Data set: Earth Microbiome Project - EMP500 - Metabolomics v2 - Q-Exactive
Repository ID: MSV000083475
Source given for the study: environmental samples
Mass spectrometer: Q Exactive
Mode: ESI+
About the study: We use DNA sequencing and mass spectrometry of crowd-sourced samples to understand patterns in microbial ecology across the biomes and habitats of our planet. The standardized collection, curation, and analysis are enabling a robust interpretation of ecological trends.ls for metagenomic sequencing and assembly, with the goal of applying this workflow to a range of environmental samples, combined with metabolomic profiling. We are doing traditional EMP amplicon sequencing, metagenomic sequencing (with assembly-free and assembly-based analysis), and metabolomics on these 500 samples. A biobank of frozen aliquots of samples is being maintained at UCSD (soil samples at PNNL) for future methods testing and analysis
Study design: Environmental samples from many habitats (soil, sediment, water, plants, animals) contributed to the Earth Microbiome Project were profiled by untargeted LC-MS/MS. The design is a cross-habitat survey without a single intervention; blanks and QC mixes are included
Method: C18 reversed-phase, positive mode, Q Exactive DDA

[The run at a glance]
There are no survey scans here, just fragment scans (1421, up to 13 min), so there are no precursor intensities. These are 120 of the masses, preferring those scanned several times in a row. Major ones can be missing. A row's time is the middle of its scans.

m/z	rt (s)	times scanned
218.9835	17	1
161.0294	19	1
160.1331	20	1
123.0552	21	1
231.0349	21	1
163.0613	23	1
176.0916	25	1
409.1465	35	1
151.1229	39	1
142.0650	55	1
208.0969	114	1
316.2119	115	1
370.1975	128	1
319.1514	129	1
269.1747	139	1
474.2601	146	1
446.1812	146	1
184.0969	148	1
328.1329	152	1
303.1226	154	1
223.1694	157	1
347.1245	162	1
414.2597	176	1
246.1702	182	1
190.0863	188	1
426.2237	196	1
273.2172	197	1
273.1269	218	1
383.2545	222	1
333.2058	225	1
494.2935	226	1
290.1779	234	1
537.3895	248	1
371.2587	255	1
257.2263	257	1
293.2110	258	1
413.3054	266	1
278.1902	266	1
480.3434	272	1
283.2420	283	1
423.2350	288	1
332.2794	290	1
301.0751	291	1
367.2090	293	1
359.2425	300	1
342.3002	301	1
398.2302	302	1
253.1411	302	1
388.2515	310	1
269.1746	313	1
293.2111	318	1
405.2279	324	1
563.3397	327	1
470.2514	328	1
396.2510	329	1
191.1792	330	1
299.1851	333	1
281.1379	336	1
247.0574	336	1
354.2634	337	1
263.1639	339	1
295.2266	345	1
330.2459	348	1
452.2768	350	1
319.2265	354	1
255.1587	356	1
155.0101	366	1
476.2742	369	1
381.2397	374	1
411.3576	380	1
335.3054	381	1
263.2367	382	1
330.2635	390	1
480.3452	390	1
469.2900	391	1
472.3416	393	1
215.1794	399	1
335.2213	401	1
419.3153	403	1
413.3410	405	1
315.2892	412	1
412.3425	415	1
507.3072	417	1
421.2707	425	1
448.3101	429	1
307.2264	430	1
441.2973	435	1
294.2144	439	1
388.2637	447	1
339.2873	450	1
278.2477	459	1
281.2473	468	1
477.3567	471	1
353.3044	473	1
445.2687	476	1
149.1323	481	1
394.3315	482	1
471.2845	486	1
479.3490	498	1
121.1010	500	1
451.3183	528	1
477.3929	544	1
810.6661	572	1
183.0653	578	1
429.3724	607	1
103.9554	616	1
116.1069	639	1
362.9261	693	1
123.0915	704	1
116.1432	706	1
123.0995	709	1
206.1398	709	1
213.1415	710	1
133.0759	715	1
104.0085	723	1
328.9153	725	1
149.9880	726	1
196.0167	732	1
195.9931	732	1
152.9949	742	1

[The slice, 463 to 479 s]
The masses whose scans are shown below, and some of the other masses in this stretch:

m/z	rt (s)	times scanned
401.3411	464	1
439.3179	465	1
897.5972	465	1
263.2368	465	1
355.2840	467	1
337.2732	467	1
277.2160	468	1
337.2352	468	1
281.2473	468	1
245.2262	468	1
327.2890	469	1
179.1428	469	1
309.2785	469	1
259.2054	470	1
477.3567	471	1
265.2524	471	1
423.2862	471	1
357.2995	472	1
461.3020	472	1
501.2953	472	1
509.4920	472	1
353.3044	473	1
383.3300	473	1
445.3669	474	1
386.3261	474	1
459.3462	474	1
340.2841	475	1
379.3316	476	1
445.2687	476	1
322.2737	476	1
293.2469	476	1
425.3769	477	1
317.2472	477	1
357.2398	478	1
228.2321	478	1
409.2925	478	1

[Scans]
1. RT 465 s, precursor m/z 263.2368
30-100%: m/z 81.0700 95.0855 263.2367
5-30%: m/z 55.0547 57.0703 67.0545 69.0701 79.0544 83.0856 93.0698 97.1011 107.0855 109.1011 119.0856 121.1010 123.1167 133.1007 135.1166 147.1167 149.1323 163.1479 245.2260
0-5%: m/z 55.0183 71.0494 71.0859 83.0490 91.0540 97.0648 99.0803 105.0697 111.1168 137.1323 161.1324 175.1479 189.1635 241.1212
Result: Ion formula C18H31O+; adduct and structure open. Class: Fatty Acyls.
Peak assignments:
263.2367 precursor
245.2260 C18H29+ loss of H2O
189.1635 C14H21+ loss of C4H10O
175.1479 C13H19+ loss of C5H12O
163.1479 C12H19+
161.1324 C12H17+
149.1323 C11H17+
147.1167 C11H15+
137.1323 C10H17+
135.1166 C10H15+
133.1007 C10H13+
123.1167 C9H15+
121.1010 C9H13+
119.0856 C9H11+
111.1168 C8H15+
109.1011 C8H13+
107.0855 C8H11+
105.0697 C8H9+
99.0803 C6H11O+
97.1011 C7H13+
97.0648 C6H9O+
95.0855 C7H11+
93.0698 C7H9+
91.0540 C7H7+
83.0856 C6H11+
83.0490 C5H7O+
81.0700 C6H9+
79.0544 C6H7+
71.0859 C5H11+
71.0494 C4H7O+
69.0701 C5H9+
67.0545 C5H7+
57.0703 C4H9+
55.0547 C4H7+
55.0183 C3H3O+

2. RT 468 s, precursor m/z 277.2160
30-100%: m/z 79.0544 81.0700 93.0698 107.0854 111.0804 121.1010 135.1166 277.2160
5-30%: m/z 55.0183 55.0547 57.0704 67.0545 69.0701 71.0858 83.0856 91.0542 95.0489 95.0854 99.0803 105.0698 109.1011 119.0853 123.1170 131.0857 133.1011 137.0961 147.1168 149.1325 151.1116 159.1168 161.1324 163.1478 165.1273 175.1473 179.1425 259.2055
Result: Ion formula C18H29O2+; adduct and structure open.
Peak assignments:
277.2160 precursor
259.2055 C18H27O+ loss of H2O
179.1425 C12H19O+ loss of C6H10O
175.1473 C13H19+
165.1273 C11H17O+
163.1478 C12H19+
161.1324 C12H17+
159.1168 C12H15+
151.1116 C10H15O+
149.1325 C11H17+
147.1168 C11H15+
137.0961 C9H13O+
135.1166 C10H15+
133.1011 C10H13+
131.0857 C10H11+
123.1170 C9H15+
121.1010 C9H13+
119.0853 C9H11+
111.0804 C7H11O+
109.1011 C8H13+
107.0854 C8H11+
105.0698 C8H9+
99.0803 C6H11O+
95.0854 C7H11+
95.0489 C6H7O+
93.0698 C7H9+
91.0542 C7H7+
83.0856 C6H11+
81.0700 C6H9+
79.0544 C6H7+
71.0858 C5H11+
69.0701 C5H9+
67.0545 C5H7+
57.0704 C4H9+
55.0547 C4H7+
55.0183 C3H3O+

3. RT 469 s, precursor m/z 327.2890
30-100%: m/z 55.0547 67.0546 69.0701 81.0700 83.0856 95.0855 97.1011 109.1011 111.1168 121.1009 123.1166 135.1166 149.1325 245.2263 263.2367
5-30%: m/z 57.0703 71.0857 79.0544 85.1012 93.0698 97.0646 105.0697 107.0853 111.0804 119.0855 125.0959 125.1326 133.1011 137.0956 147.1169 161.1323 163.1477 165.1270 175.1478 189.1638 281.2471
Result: Ion formula C20H39O3+; adduct and structure open.
Peak assignments:
281.2471 C18H33O2+ loss of C2H6O
263.2367 C18H31O+
245.2263 C18H29+
175.1478 C13H19+
165.1270 C11H17O+
163.1477 C12H19+
161.1323 C12H17+
149.1325 C11H17+
147.1169 C11H15+
137.0956 C9H13O+
135.1166 C10H15+
133.1011 C10H13+
125.1326 C9H17+
125.0959 C8H13O+
123.1166 C9H15+
121.1009 C9H13+
119.0855 C9H11+
111.1168 C8H15+
111.0804 C7H11O+
109.1011 C8H13+
107.0853 C8H11+
105.0697 C8H9+
97.1011 C7H13+
97.0646 C6H9O+
95.0855 C7H11+
93.0698 C7H9+
85.1012 C6H13+
83.0856 C6H11+
81.0700 C6H9+
79.0544 C6H7+
71.0857 C5H11+
69.0701 C5H9+
67.0546 C5H7+
57.0703 C4H9+
55.0547 C4H7+

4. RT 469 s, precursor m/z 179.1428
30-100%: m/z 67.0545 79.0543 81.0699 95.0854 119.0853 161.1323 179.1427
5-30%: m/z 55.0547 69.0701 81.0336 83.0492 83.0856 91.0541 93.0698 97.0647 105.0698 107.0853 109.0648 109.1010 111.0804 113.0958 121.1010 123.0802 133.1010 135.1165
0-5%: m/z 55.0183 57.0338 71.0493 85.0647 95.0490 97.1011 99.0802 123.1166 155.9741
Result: Ion formula C12H19O+; adduct and structure open.
Peak assignments:
179.1427 precursor
161.1323 C12H17+ loss of H2O
135.1165 C10H15+ loss of C2H4O
133.1010 C10H13+ loss of C2H6O
123.1166 C9H15+ loss of C3H4O
123.0802 C8H11O+ loss of C4H8
121.1010 C9H13+ loss of C3H6O
119.0853 C9H11+ loss of C3H8O
113.0958 C7H13O+ loss of C5H6
111.0804 C7H11O+ loss of C5H8
109.1010 C8H13+ loss of C4H6O
109.0648 C7H9O+ loss of C5H10
107.0853 C8H11+ loss of C4H8O
105.0698 C8H9+ loss of C4H10O
99.0802 C6H11O+ loss of C6H8
97.1011 C7H13+ loss of C5H6O
97.0647 C6H9O+ loss of C6H10
95.0854 C7H11+ loss of C5H8O
95.0490 C6H7O+ loss of C6H12
93.0698 C7H9+ loss of C5H10O
91.0541 C7H7+ loss of C5H12O
85.0647 C5H9O+ loss of C7H10
83.0856 C6H11+ loss of C6H8O
83.0492 C5H7O+ loss of C7H12
81.0699 C6H9+ loss of C6H10O
81.0336 C5H5O+ loss of C7H14
79.0543 C6H7+
69.0701 C5H9+
67.0545 C5H7+
57.0338 C3H5O+
55.0547 C4H7+
55.0183 C3H3O+

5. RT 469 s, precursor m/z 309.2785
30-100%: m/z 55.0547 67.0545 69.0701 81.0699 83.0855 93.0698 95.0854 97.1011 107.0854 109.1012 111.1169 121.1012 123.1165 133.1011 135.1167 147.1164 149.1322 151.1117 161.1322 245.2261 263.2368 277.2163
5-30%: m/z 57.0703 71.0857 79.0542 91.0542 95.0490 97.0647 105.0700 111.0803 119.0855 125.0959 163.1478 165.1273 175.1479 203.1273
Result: Ion formula C20H37O2+; adduct and structure open. Class: Fatty Acyls.
Peak assignments:
263.2368 C18H31O+ loss of C2H6O
245.2261 C18H29+
165.1273 C11H17O+
163.1478 C12H19+
161.1322 C12H17+
151.1117 C10H15O+
149.1322 C11H17+
147.1164 C11H15+
135.1167 C10H15+
133.1011 C10H13+
125.0959 C8H13O+
123.1165 C9H15+
121.1012 C9H13+
119.0855 C9H11+
111.1169 C8H15+
111.0803 C7H11O+
109.1012 C8H13+
107.0854 C8H11+
105.0700 C8H9+
97.1011 C7H13+
97.0647 C6H9O+
95.0854 C7H11+
95.0490 C6H7O+
93.0698 C7H9+
91.0542 C7H7+
83.0855 C6H11+
81.0699 C6H9+
79.0542 C6H7+
71.0857 C5H11+
69.0701 C5H9+
67.0545 C5H7+
57.0703 C4H9+
55.0547 C4H7+

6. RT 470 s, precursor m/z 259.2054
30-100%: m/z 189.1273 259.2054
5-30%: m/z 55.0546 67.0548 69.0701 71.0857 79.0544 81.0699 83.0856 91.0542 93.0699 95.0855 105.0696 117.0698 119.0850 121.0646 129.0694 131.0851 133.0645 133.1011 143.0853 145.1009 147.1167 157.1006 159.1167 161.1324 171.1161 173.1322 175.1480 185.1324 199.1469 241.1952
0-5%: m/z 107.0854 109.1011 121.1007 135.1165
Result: Ion formula C18H27O+; adduct and structure open. Class: Fatty Acyls.
Peak assignments:
259.2054 precursor
241.1952 C18H25+ loss of H2O
189.1273 C13H17O+ loss of C5H10
185.1324 C14H17+ loss of C4H10O
175.1480 C13H19+ loss of C5H8O
173.1322 C13H17+ loss of C5H10O
171.1161 C13H15+ loss of C5H12O
161.1324 C12H17+ loss of C6H10O
159.1167 C12H15+
157.1006 C12H13+
147.1167 C11H15+
145.1009 C11H13+
143.0853 C11H11+
135.1165 C10H15+
133.1011 C10H13+
133.0645 C9H9O+
131.0851 C10H11+
129.0694 C10H9+
121.1007 C9H13+
121.0646 C8H9O+
119.0850 C9H11+
117.0698 C9H9+
109.1011 C8H13+
107.0854 C8H11+
105.0696 C8H9+
95.0855 C7H11+
93.0699 C7H9+
91.0542 C7H7+
83.0856 C6H11+
81.0699 C6H9+
79.0544 C6H7+
71.0857 C5H11+
69.0701 C5H9+
67.0548 C5H7+
55.0546 C4H7+

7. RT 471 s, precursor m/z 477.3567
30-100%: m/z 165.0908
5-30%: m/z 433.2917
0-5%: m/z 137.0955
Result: Ion formula C29H49O5+; adduct and structure open. Class: Prenol lipids.
Peak assignments:
165.0908 C10H13O2+
Chance of each structure for C29H48O5 [M+H]+:
Cc1c(C)c2c(c(C)c1O)CCC(C)(CCCC(C)CCCC(C)CCCC(CO)C(=O)O)O2 (in silico), p=0.04
Cc1c(C)c2c(c(C)c1O)CCC(C)(CCCC(C)CCCC(CCCC(C)CO)C(=O)O)O2 (in silico), p=0.04
Cc1c(C)c2c(c(C)c1O)CCC(C)(CCCC(CO)CCCC(C)CCCC(C)C(=O)O)O2 (in silico), p=0.03
none of these, p=0.89

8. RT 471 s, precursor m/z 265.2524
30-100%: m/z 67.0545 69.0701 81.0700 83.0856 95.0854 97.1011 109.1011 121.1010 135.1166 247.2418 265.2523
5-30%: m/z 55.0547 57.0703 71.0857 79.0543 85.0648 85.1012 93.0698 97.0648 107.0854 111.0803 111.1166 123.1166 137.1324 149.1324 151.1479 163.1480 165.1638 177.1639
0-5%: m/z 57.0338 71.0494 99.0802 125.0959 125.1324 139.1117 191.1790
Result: Ion formula C18H33O+; adduct and structure open. Class: Fatty Acyls.
Peak assignments:
265.2523 precursor
247.2418 C18H31+ loss of H2O
191.1790 C14H23+ loss of C4H10O
177.1639 C13H21+ loss of C5H12O
165.1638 C12H21+
163.1480 C12H19+
151.1479 C11H19+
149.1324 C11H17+
139.1117 C9H15O+
137.1324 C10H17+
135.1166 C10H15+
125.1324 C9H17+
125.0959 C8H13O+
123.1166 C9H15+
121.1010 C9H13+
111.1166 C8H15+
111.0803 C7H11O+
109.1011 C8H13+
107.0854 C8H11+
99.0802 C6H11O+
97.1011 C7H13+
97.0648 C6H9O+
95.0854 C7H11+
93.0698 C7H9+
85.1012 C6H13+
85.0648 C5H9O+
83.0856 C6H11+
81.0700 C6H9+
79.0543 C6H7+
71.0857 C5H11+
71.0494 C4H7O+
69.0701 C5H9+
67.0545 C5H7+
57.0703 C4H9+
57.0338 C3H5O+
55.0547 C4H7+

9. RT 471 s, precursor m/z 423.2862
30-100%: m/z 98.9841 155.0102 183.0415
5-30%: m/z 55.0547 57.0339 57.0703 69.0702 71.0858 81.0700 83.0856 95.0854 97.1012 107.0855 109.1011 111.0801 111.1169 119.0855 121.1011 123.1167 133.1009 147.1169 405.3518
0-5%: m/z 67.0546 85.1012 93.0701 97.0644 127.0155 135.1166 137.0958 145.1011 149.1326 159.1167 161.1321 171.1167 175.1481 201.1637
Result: Probably LPA O-18:1, C21H43O6P, as [M+H]+.
Peak assignments:
183.0415 C5H12O5P+
159.1167 C12H15+
155.0102 C3H8O5P+
147.1169 C11H15+
145.1011 C11H13+
137.0958 C9H13O+
135.1166 C10H15+
133.1009 C10H13+
123.1167 C9H15+
121.1011 C9H13+
119.0855 C9H11+
111.1169 C8H15+
111.0801 C7H11O+
109.1011 C8H13+
107.0855 C8H11+
98.9841 H4O4P+
97.1012 C7H13+
95.0854 C7H11+
85.1012 C6H13+
83.0856 C6H11+
81.0700 C6H9+
71.0858 C5H11+
69.0702 C5H9+
67.0546 C5H7+
57.0703 C4H9+
57.0339 C3H5O+
55.0547 C4H7+

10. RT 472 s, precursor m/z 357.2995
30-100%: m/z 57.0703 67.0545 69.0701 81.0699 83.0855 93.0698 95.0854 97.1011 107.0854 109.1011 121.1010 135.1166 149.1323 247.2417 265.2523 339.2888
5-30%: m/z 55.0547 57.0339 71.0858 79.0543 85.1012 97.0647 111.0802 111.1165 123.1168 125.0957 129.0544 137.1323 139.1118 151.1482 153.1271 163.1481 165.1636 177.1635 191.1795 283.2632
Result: [M+H]+ of MG 18:1, C21H40O4.
Peak assignments:
339.2888 C21H39O3+ loss of H2O
283.2632 C18H35O2+ loss of C3H6O2
265.2523 C18H33O+ loss of C3H8O3
247.2417 C18H31+
191.1795 C14H23+
177.1635 C13H21+
165.1636 C12H21+
163.1481 C12H19+
153.1271 C10H17O+
151.1482 C11H19+
149.1323 C11H17+
139.1118 C9H15O+
137.1323 C10H17+
135.1166 C10H15+
129.0544 C6H9O3+
125.0957 C8H13O+
123.1168 C9H15+
121.1010 C9H13+
111.1165 C8H15+
111.0802 C7H11O+
109.1011 C8H13+
107.0854 C8H11+
97.1011 C7H13+
97.0647 C6H9O+
95.0854 C7H11+
93.0698 C7H9+
85.1012 C6H13+
83.0855 C6H11+
81.0699 C6H9+
79.0543 C6H7+
71.0858 C5H11+
69.0701 C5H9+
67.0545 C5H7+
57.0703 C4H9+
57.0339 C3H5O+
55.0547 C4H7+

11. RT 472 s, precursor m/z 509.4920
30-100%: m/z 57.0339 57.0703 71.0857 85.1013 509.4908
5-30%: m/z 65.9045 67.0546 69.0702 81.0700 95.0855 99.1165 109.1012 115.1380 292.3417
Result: Ion formula probably C33H65O3+.
Peak assignments:
509.4908 precursor
109.1012 C8H13+
99.1165 C7H15+
95.0855 C7H11+
85.1013 C6H13+
81.0700 C6H9+
71.0857 C5H11+
69.0702 C5H9+
67.0546 C5H7+
57.0703 C4H9+
57.0339 C3H5O+

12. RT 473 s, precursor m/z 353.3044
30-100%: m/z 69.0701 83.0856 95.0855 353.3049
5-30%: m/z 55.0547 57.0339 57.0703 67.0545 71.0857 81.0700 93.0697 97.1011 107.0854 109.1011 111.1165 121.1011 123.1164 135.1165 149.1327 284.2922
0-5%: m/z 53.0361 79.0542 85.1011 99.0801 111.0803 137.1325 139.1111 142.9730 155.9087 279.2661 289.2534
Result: Ion formula C22H41O3+; adduct and structure open. Class: Glycerolipids.
Peak assignments:
353.3049 precursor
289.2534 C20H33O+
149.1327 C11H17+
139.1111 C9H15O+
137.1325 C10H17+
135.1165 C10H15+
123.1164 C9H15+
121.1011 C9H13+
111.1165 C8H15+
111.0803 C7H11O+
109.1011 C8H13+
107.0854 C8H11+
99.0801 C6H11O+
97.1011 C7H13+
95.0855 C7H11+
93.0697 C7H9+
85.1011 C6H13+
83.0856 C6H11+
81.0700 C6H9+
79.0542 C6H7+
71.0857 C5H11+
69.0701 C5H9+
67.0545 C5H7+
57.0703 C4H9+
57.0339 C3H5O+
55.0547 C4H7+

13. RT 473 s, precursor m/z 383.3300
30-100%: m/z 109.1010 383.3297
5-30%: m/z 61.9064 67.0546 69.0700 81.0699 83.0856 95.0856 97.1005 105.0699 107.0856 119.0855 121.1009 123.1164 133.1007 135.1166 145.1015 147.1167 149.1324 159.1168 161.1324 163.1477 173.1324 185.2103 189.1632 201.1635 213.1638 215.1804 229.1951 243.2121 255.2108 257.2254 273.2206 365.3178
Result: Ion formula C27H43O+; adduct and structure open. Class: Steroids and steroid derivatives.
Peak assignments:
383.3297 precursor
273.2206 C19H29O+
257.2254 C19H29+
255.2108 C19H27+
229.1951 C17H25+
213.1638 C16H21+
201.1635 C15H21+
189.1632 C14H21+
173.1324 C13H17+
163.1477 C12H19+
161.1324 C12H17+
159.1168 C12H15+
149.1324 C11H17+
147.1167 C11H15+
145.1015 C11H13+
135.1166 C10H15+
133.1007 C10H13+
123.1164 C9H15+
121.1009 C9H13+
119.0855 C9H11+
109.1010 C8H13+
107.0856 C8H11+
105.0699 C8H9+
97.1005 C7H13+
95.0856 C7H11+
83.0856 C6H11+
81.0699 C6H9+
69.0700 C5H9+
67.0546 C5H7+

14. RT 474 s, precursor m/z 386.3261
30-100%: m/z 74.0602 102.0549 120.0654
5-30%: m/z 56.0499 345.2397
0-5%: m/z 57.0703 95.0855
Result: Ion formula C22H44NO4+; adduct and structure open. Class: Carboxylic acids and derivatives.
Peak assignments:
120.0654 C4H10NO3+
102.0549 C4H8NO2+
95.0855 C7H11+
74.0602 C3H8NO+
56.0499 C3H6N+

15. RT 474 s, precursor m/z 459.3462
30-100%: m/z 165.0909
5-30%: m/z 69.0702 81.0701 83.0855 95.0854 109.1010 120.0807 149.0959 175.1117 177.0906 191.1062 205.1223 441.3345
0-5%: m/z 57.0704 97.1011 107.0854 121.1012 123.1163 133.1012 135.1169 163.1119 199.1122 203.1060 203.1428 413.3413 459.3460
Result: Ion formula C29H47O4+; adduct and structure open. Class: Prenol lipids.
Peak assignments:
459.3460 precursor
205.1223 C13H17O2+
203.1060 C13H15O2+
199.1122 C14H15O+
191.1062 C12H15O2+
177.0906 C11H13O2+
175.1117 C12H15O+
165.0909 C10H13O2+
163.1119 C11H15O+
149.0959 C10H13O+
135.1169 C10H15+
121.1012 C9H13+
109.1010 C8H13+
95.0854 C7H11+
83.0855 C6H11+
81.0701 C6H9+
69.0702 C5H9+

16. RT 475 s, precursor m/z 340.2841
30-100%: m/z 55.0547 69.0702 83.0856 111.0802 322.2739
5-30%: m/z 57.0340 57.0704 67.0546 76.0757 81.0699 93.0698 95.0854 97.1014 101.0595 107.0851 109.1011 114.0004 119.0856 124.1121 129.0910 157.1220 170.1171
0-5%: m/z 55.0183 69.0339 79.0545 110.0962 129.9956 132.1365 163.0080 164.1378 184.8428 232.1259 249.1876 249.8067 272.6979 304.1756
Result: Ion formula C20H38NO3+; adduct and structure open.
Peak assignments:
322.2739 C20H36NO2+ loss of H2O
170.1171 C9H16NO2+
157.1220 C9H17O2+
129.0910 C7H13O2+
124.1121 C8H14N+
119.0856 C9H11+
111.0802 C7H11O+
110.0962 C7H12N+
109.1011 C8H13+
107.0851 C8H11+
101.0595 C5H9O2+
97.1014 C7H13+
95.0854 C7H11+
93.0698 C7H9+
83.0856 C6H11+
81.0699 C6H9+
79.0545 C6H7+
76.0757 C3H10NO+
69.0702 C5H9+
67.0546 C5H7+
57.0704 C4H9+
57.0340 C3H5O+
55.0547 C4H7+
55.0183 C3H3O+

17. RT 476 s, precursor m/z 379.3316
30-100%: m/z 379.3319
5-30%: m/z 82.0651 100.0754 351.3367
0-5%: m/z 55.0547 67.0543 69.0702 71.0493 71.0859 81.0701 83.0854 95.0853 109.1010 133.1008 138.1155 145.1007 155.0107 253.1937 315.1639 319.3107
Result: Ion formula probably C23H43N2O2+. This ion alone may not settle the call.
Peak assignments:
379.3319 precursor
351.3367 C22H43N2O+ loss of CO
319.3107 C21H39N2+ loss of C2H4O2
145.1007 C11H13+
133.1008 C10H13+
109.1010 C8H13+
100.0754 C5H10NO+
95.0853 C7H11+
83.0854 C6H11+
82.0651 C5H8N+
81.0701 C6H9+
71.0859 C5H11+
71.0493 C4H7O+
69.0702 C5H9+
67.0543 C5H7+
55.0547 C4H7+

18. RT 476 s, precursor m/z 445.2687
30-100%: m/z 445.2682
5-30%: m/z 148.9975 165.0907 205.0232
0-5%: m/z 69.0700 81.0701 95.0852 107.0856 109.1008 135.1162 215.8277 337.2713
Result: Comes out with scan 9, and together they fit one molecule, C21H43O6P, as [M+H]+ there and [M+Na]+ here. The ion is then C21H43NaO6P+.
Peak assignments:
445.2682 precursor
337.2713 C19H38NaO3+
205.0232 C5H11NaO5P+
165.0907 C10H13O2+
148.9975 C2H7NaO4P+
135.1162 C10H15+
109.1008 C8H13+
107.0856 C8H11+
95.0852 C7H11+
81.0701 C6H9+
69.0700 C5H9+
Chance of each structure for C21H43O6P [M+Na]+:
CCCCCCCCCCCCCCCC1OCC(COP(=O)(O)OCC)O1 (in silico), p=0.11
CCCCCCCCCCCCCCCC1OCC(COP(=O)(OC)OC)O1, p=0.09
CCCCCCCCCCCCCCC=COCC(O)COP(=O)(O)OCC (in silico), p=0.04
none of these, p=0.76

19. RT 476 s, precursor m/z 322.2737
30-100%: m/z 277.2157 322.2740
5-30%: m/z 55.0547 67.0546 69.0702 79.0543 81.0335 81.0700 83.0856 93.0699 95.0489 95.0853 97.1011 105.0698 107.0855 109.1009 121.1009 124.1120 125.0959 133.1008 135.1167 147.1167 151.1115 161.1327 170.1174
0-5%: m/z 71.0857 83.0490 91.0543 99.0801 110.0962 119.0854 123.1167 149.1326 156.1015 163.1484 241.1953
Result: Ion formula C20H36NO2+; adduct and structure open.
Peak assignments:
322.2740 precursor
277.2157 C18H29O2+ loss of C2H7N
241.1953 C18H25+
170.1174 C9H16NO2+
163.1484 C12H19+
161.1327 C12H17+
156.1015 C8H14NO2+
151.1115 C10H15O+
149.1326 C11H17+
147.1167 C11H15+
135.1167 C10H15+
133.1008 C10H13+
125.0959 C8H13O+
124.1120 C8H14N+
123.1167 C9H15+
121.1009 C9H13+
119.0854 C9H11+
110.0962 C7H12N+
109.1009 C8H13+
107.0855 C8H11+
105.0698 C8H9+
99.0801 C6H11O+
97.1011 C7H13+
95.0853 C7H11+
95.0489 C6H7O+
93.0699 C7H9+
91.0543 C7H7+
83.0856 C6H11+
83.0490 C5H7O+
81.0700 C6H9+
81.0335 C5H5O+
79.0543 C6H7+
71.0857 C5H11+
69.0702 C5H9+
67.0546 C5H7+
55.0547 C4H7+

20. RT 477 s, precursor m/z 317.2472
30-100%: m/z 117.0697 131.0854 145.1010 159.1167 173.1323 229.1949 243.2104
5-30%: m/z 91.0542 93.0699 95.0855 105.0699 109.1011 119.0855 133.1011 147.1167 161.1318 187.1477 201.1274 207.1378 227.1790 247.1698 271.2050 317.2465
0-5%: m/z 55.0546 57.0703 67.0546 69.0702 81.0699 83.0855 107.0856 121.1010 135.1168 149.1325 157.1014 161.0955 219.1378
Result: Ion formula C21H33O2+; adduct and structure open.
Peak assignments:
317.2465 precursor
271.2050 C19H27O+ loss of C2H6O
247.1698 C16H23O2+ loss of C5H10
243.2104 C18H27+ loss of C3H6O2
229.1949 C17H25+ loss of C4H8O2
227.1790 C17H23+ loss of C4H10O2
219.1378 C14H19O2+ loss of C7H14
207.1378 C13H19O2+
201.1274 C14H17O+
187.1477 C14H19+
173.1323 C13H17+
161.1318 C12H17+
159.1167 C12H15+
149.1325 C11H17+
147.1167 C11H15+
145.1010 C11H13+
133.1011 C10H13+
131.0854 C10H11+
121.1010 C9H13+
119.0855 C9H11+
117.0697 C9H9+
109.1011 C8H13+
105.0699 C8H9+
95.0855 C7H11+
93.0699 C7H9+
91.0542 C7H7+
81.0699 C6H9+
57.0703 C4H9+
55.0546 C4H7+

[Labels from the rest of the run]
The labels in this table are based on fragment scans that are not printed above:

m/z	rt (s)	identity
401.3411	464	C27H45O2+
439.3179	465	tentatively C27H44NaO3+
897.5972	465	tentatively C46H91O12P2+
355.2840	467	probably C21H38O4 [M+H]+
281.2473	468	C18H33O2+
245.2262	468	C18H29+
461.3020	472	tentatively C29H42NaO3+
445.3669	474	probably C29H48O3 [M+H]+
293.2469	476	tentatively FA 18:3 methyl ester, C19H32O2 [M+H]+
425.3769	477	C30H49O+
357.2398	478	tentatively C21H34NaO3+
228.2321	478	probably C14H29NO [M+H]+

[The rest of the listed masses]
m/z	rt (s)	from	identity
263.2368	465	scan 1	C18H31O+
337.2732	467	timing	probably [M+H-H2O]+ of the molecule that gives 355.2840 (C21H38O4)
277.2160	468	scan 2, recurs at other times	C18H29O2+ (perhaps background, or a peak's tail)
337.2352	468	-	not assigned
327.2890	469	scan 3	C20H39O3+
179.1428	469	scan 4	C12H19O+
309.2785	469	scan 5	C20H37O2+
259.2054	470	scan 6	C18H27O+
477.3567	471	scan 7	C29H49O5+
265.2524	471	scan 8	C18H33O+
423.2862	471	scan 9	likely LPA O-18:1, C21H43O6P [M+H]+
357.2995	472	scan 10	MG 18:1, C21H40O4 [M+H]+
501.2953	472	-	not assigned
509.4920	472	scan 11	tentatively C33H65O3+
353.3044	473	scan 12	C22H41O3+
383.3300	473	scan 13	C27H43O+
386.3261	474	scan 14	C22H44NO4+
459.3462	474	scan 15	C29H47O4+
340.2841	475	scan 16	C20H38NO3+
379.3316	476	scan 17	tentatively C23H43N2O2+
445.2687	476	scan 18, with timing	probably [M+Na]+ of the molecule that gives 423.2862 (likely LPA O-18:1)
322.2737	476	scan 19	C20H36NO2+
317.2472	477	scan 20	C21H33O2+
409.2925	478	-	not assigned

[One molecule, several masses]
- At 467 s, 2 masses probably come from one molecule, C21H38O4: 355.2840 [M+H]+ and 337.2732 [M+H-H2O]+.
- At 471 s, 2 masses probably come from one molecule, likely LPA O-18:1 (C21H43O6P): 423.2862 [M+H]+ and 445.2687 [M+Na]+.